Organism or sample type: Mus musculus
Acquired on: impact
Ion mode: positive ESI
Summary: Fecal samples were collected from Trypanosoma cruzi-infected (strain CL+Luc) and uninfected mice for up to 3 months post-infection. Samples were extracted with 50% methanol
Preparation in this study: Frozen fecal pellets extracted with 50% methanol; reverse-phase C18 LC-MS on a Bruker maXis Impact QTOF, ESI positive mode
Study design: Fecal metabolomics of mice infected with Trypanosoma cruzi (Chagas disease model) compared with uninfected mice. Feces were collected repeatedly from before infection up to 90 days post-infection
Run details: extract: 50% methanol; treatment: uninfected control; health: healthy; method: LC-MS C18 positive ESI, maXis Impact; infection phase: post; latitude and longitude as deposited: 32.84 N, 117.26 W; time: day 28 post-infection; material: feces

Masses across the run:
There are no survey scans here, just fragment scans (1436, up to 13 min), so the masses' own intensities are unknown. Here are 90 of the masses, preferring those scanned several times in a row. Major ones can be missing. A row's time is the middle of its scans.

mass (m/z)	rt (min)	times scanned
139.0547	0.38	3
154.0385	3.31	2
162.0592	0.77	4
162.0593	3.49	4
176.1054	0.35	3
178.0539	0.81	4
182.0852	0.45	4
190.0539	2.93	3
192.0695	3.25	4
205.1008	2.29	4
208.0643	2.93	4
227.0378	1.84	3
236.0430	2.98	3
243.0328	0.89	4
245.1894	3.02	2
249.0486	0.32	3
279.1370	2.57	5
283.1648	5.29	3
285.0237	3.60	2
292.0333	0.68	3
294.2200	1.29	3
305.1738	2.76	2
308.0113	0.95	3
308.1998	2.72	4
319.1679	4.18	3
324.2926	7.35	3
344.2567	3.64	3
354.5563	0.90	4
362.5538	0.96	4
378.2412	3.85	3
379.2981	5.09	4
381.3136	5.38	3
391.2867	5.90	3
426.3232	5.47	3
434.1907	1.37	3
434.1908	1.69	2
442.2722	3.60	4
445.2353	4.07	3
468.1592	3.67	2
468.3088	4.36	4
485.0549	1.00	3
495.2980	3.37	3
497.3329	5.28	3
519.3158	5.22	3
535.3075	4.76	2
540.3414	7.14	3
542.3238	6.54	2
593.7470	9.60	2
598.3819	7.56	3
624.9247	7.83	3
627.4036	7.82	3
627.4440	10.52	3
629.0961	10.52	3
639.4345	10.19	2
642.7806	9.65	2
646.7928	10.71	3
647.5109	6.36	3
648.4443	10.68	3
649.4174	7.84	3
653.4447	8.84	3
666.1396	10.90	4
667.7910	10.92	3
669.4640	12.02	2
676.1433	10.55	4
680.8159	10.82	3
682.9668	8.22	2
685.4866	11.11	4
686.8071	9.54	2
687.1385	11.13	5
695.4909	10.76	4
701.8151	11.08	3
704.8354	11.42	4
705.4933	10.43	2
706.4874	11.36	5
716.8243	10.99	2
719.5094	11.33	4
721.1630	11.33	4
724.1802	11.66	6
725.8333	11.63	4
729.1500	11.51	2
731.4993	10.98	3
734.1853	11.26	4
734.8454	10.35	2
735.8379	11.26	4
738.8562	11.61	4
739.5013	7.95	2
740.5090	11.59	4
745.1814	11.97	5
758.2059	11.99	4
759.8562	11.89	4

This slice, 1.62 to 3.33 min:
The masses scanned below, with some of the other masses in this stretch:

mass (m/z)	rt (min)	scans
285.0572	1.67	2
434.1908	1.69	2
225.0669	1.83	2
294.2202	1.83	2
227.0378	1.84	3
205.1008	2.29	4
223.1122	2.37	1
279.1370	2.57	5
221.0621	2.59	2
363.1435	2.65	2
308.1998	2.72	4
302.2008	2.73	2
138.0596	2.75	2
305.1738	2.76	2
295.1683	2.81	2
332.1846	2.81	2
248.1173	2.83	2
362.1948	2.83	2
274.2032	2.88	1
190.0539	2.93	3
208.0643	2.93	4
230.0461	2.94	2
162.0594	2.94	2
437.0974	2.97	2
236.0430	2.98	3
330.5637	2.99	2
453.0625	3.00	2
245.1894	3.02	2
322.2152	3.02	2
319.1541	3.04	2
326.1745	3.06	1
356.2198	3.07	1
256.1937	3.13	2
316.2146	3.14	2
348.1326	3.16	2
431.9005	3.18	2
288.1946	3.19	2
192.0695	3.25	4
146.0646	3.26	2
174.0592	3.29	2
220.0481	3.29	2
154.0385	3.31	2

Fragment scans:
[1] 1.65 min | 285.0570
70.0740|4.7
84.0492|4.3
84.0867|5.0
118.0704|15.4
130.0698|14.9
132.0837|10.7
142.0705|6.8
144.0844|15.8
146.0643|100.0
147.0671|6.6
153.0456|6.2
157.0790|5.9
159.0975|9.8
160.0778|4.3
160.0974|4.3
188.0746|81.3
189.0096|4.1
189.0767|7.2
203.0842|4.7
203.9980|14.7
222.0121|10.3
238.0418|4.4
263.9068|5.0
Composition C11H13N2O5S+; not identified further.

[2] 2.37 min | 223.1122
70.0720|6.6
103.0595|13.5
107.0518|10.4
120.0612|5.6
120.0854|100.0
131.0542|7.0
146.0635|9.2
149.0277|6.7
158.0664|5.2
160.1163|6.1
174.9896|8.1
Ranked ion formulas (unconfirmed): C8H19N2O3S+ 0.51. The first would be C8H18N2O3S as [M+H]+. Under C8H19N2O3S+: peaks explained: 149.0277 C5H9O3S+, 146.0635 C6H12NOS+, 131.0542 C6H11OS+, 120.0854 C5H14NS+, 107.0518 C4H11OS+, 103.0595 C5H11S+.

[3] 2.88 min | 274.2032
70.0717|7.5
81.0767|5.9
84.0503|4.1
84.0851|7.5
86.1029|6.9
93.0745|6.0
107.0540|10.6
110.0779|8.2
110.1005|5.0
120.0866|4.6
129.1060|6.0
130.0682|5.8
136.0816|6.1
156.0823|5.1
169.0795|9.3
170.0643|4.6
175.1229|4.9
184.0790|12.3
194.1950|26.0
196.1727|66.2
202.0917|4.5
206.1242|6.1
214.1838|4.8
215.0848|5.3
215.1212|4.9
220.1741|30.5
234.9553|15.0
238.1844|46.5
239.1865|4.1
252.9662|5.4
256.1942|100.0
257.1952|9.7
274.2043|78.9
Composition C14H28NO4+; not identified further.
Fragment ions:
274.2043: C14H28NO4+ (precursor)
256.1942: C14H26NO3+
196.1727: C12H22NO+

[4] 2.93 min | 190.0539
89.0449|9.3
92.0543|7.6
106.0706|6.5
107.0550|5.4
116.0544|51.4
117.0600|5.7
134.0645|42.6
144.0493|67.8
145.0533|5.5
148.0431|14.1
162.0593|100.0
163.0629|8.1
Likely formula C7H11NO3S ([M+H]+, ion C7H12NO3S+). Class: Carboxylic acids and derivatives.
Fragment ions:
162.0593: C6H12NO2S+
148.0431: C5H10NO2S+
144.0493: C6H10NOS+
134.0645: C5H12NOS+
116.0544: C5H10NS+
106.0706: C4H12NS+
92.0543: C3H10NS+
Ranked candidates for C7H11NO3S [M+H]+:
CC(NC1CCSC1=O)C(=O)O 13%
other 87%

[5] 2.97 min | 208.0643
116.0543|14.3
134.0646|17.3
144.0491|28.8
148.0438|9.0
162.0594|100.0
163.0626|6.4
Composition C7H14NO4S+; not identified further. Class: Carboxylic acids and derivatives.
Fragment ions:
162.0594: C6H12NO2S+
148.0438: C5H10NO2S+
144.0491: C6H10NOS+
134.0646: C5H12NOS+
116.0543: C5H10NS+

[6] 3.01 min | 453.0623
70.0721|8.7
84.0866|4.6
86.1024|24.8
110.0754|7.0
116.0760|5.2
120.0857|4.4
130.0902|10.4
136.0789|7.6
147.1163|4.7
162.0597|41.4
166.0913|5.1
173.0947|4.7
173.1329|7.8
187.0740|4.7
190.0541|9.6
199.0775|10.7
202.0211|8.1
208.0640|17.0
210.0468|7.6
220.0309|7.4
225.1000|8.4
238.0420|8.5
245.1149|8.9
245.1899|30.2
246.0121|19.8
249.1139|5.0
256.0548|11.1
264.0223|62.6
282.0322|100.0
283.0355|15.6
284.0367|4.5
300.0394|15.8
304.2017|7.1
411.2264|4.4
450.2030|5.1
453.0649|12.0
Ranked ion formulas (unconfirmed): C18H17N2O10S+ 0.13.

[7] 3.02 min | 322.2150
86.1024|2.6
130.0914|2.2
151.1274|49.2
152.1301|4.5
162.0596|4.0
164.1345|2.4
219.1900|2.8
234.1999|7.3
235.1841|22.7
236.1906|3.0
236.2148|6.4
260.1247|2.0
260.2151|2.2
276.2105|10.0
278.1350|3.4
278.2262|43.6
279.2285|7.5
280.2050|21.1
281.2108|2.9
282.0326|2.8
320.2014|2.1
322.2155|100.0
Precursor loses C2H2O to 280.2050, CO2 to 278.2262, CH2O2 to 276.2105, C3H2O3 to 236.2148.

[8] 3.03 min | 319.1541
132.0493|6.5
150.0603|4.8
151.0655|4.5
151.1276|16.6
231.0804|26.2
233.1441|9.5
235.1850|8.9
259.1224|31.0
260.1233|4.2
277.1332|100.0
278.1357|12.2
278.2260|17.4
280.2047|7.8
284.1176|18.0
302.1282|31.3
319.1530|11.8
Best ion formula, uncertain: C14H19N6O3+. A better scan would help confirm this.
Fragment ions:
319.1530: C14H19N6O3+ (precursor)
302.1282: C14H16N5O3+
284.1176: C14H14N5O2+
277.1332: C13H17N4O3+
259.1224: C13H15N4O2+

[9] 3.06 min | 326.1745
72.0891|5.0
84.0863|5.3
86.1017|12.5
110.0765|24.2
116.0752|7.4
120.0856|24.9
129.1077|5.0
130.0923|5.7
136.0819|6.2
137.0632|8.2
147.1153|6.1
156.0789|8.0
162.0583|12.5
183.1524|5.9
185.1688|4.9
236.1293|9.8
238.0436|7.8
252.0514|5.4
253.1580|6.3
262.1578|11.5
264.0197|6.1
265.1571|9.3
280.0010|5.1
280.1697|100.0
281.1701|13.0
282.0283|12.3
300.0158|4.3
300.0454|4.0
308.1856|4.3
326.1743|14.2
Best ion formula, uncertain: C15H24N3O5+. A better scan would help confirm this.
Fragment ions:
326.1743: C15H24N3O5+ (precursor)
280.1697: C14H22N3O3+
265.1571: C14H21N2O3+
262.1578: C14H20N3O2+
253.1580: C13H21N2O3+
236.1293: C13H18NO3+
Ranked candidates for C15H23N3O5 [M+H]+:
O=C(O)CCCCCCCC(=O)NC(Cc1cnc[nH]1)C(=O)O (in silico) 13%
other 87%

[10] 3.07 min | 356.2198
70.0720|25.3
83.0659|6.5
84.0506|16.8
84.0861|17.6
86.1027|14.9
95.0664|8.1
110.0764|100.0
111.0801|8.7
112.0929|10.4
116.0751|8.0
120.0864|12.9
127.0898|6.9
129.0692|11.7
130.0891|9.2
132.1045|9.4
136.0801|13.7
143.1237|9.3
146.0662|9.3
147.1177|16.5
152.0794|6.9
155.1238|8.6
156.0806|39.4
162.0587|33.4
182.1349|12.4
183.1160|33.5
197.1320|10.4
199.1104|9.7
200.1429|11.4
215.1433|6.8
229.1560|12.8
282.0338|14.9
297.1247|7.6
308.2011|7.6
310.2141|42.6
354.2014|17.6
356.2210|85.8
Best ion formula, uncertain: C17H30N3O5+. A better scan would help confirm this.

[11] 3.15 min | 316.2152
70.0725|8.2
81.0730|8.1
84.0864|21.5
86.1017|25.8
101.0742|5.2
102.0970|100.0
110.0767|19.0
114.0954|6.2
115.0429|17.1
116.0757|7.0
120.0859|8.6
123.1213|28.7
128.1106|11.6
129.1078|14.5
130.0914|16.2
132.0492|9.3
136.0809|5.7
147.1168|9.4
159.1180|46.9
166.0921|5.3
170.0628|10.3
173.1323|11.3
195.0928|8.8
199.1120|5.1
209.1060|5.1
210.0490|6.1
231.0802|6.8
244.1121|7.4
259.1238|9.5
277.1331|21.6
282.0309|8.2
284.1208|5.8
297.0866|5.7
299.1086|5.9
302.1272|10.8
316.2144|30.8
Best ion formula, uncertain: C16H30NO5+. A better scan would help confirm this. Much of the strong signal is not assigned to this ion.

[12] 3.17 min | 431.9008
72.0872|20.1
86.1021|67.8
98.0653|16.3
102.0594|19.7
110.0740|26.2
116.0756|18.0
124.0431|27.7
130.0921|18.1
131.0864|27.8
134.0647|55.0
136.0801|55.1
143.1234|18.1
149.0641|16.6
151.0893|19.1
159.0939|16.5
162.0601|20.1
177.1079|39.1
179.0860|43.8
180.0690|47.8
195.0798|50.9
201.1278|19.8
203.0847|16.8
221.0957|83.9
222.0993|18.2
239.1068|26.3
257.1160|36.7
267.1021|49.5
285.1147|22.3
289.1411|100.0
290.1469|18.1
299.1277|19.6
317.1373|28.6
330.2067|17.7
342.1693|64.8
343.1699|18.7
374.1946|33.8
Fragments with one fitting formula: 131.0864 C10H11+.

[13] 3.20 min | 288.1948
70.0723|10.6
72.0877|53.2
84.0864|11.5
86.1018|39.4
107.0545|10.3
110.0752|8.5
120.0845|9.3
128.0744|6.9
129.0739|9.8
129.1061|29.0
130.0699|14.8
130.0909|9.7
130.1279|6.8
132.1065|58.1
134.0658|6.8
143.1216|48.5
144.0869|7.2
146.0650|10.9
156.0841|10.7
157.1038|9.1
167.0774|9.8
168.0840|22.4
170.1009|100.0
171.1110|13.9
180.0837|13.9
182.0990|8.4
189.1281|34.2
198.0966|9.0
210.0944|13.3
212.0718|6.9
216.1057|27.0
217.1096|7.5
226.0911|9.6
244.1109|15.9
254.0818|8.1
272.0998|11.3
Best ion formula, uncertain: C13H26N3O4+. A better scan would help confirm this. Much of the strong signal is not assigned to this ion.

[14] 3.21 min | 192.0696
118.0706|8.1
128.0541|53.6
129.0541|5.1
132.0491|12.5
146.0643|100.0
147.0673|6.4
Tentatively N-acetyl-dl-methionine, CSCCC(NC(C)=O)C(=O)O (C7H13NO3S, [M+H]+). Class: Carboxylic acids and derivatives.
Fragment ions:
146.0643: C6H12NOS+
132.0491: C5H10NOS+
129.0541: C6H9O3+
128.0541: C6H10NS+
118.0706: C5H12NS+
Ranked candidates for C7H13NO3S [M+H]+:
N-acetyl-dl-methionine, CSCCC(NC(C)=O)C(=O)O 52%
CC(=O)CNC(CCS)C(=O)O 5%
other 43%

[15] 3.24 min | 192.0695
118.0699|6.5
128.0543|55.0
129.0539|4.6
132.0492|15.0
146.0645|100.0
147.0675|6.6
Tentatively N-acetyl-dl-methionine, CSCCC(NC(C)=O)C(=O)O (C7H13NO3S, [M+H]+). Class: Carboxylic acids and derivatives.
Fragment ions:
146.0645: C6H12NOS+
132.0492: C5H10NOS+
128.0543: C6H10NS+
118.0699: C5H12NS+
Ranked candidates for C7H13NO3S [M+H]+:
N-acetyl-dl-methionine, CSCCC(NC(C)=O)C(=O)O 52%
CC(=O)CNC(CCS)C(=O)O 5%
other 43%

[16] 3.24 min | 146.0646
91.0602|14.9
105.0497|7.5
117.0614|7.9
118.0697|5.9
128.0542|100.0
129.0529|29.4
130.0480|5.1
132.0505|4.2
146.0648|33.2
Likely formula C6H11NOS ([M+H]+, ion C6H12NOS+). A better scan would help confirm this.
Fragment ions:
146.0648: C6H12NOS+ (precursor)
128.0542: C6H10NS+
118.0697: C5H12NS+

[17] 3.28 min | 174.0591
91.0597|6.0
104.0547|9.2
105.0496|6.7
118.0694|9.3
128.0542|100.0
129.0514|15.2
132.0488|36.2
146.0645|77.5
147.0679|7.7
Comes out with scan 14, and together they fit one molecule, C7H13NO3S, as [M+H]+ there and [M+H-H2O]+ here. The ion is then C7H12NO2S+.
Fragment ions:
146.0645: C6H12NOS+
132.0488: C5H10NOS+
128.0542: C6H10NS+
118.0694: C5H12NS+
104.0547: C4H10NS+
Ranked candidates for C7H13NO3S [M+H-H2O]+:
N-acetyl-dl-methionine, CSCCC(NC(C)=O)C(=O)O 21%
other 79%

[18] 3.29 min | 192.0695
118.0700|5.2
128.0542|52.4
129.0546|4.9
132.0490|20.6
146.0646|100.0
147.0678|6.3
Tentatively N-acetyl-dl-methionine, CSCCC(NC(C)=O)C(=O)O (C7H13NO3S, [M+H]+).
Fragment ions:
146.0646: C6H12NOS+
132.0490: C5H10NOS+
128.0542: C6H10NS+
118.0700: C5H12NS+
Ranked candidates for C7H13NO3S [M+H]+:
N-acetyl-dl-methionine, CSCCC(NC(C)=O)C(=O)O 52%
CC(=O)CNC(CCS)C(=O)O 5%
other 43%

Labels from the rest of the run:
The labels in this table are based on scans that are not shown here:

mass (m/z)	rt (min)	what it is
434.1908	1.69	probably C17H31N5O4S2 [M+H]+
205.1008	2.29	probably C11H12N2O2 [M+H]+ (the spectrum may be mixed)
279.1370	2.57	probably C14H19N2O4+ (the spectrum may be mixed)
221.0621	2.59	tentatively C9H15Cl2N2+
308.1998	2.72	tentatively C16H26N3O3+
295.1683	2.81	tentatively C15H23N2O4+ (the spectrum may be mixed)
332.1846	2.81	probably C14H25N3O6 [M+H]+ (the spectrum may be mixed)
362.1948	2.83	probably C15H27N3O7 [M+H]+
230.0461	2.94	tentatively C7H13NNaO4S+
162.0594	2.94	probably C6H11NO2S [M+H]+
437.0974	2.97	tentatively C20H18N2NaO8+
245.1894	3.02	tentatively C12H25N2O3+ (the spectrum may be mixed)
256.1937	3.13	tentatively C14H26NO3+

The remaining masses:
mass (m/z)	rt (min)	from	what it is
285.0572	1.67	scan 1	probably C11H13N2O5S+
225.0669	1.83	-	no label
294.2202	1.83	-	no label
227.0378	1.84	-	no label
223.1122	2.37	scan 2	no label
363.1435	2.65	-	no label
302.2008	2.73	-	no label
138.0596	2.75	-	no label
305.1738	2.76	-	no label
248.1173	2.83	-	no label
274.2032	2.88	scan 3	C14H28NO4+
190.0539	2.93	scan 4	probably C7H11NO3S [M+H]+
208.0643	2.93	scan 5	C7H14NO4S+
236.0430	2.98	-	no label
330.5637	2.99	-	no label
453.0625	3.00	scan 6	no label
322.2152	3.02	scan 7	no label
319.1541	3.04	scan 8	tentatively C14H19N6O3+
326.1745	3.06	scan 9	tentatively C15H24N3O5+
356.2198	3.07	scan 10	tentatively C17H30N3O5+
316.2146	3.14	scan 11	tentatively C16H30NO5+ (the spectrum may be mixed)
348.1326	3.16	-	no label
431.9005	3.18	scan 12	no label
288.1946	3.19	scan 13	tentatively C13H26N3O4+ (the spectrum may be mixed)
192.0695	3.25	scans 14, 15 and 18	tentatively N-acetyl-dl-methionine, C7H13NO3S [M+H]+
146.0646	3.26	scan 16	probably C6H11NOS [M+H]+
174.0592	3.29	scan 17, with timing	probably [M+H-H2O]+ of the molecule that gives 192.0695 (tentatively N-acetyl-dl-methionine)
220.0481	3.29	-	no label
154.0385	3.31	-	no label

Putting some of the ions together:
- At 3.25 min, 2 masses probably come from one molecule, tentatively N-acetyl-dl-methionine (C7H13NO3S): 192.0695 [M+H]+ and 174.0592 [M+H-H2O]+.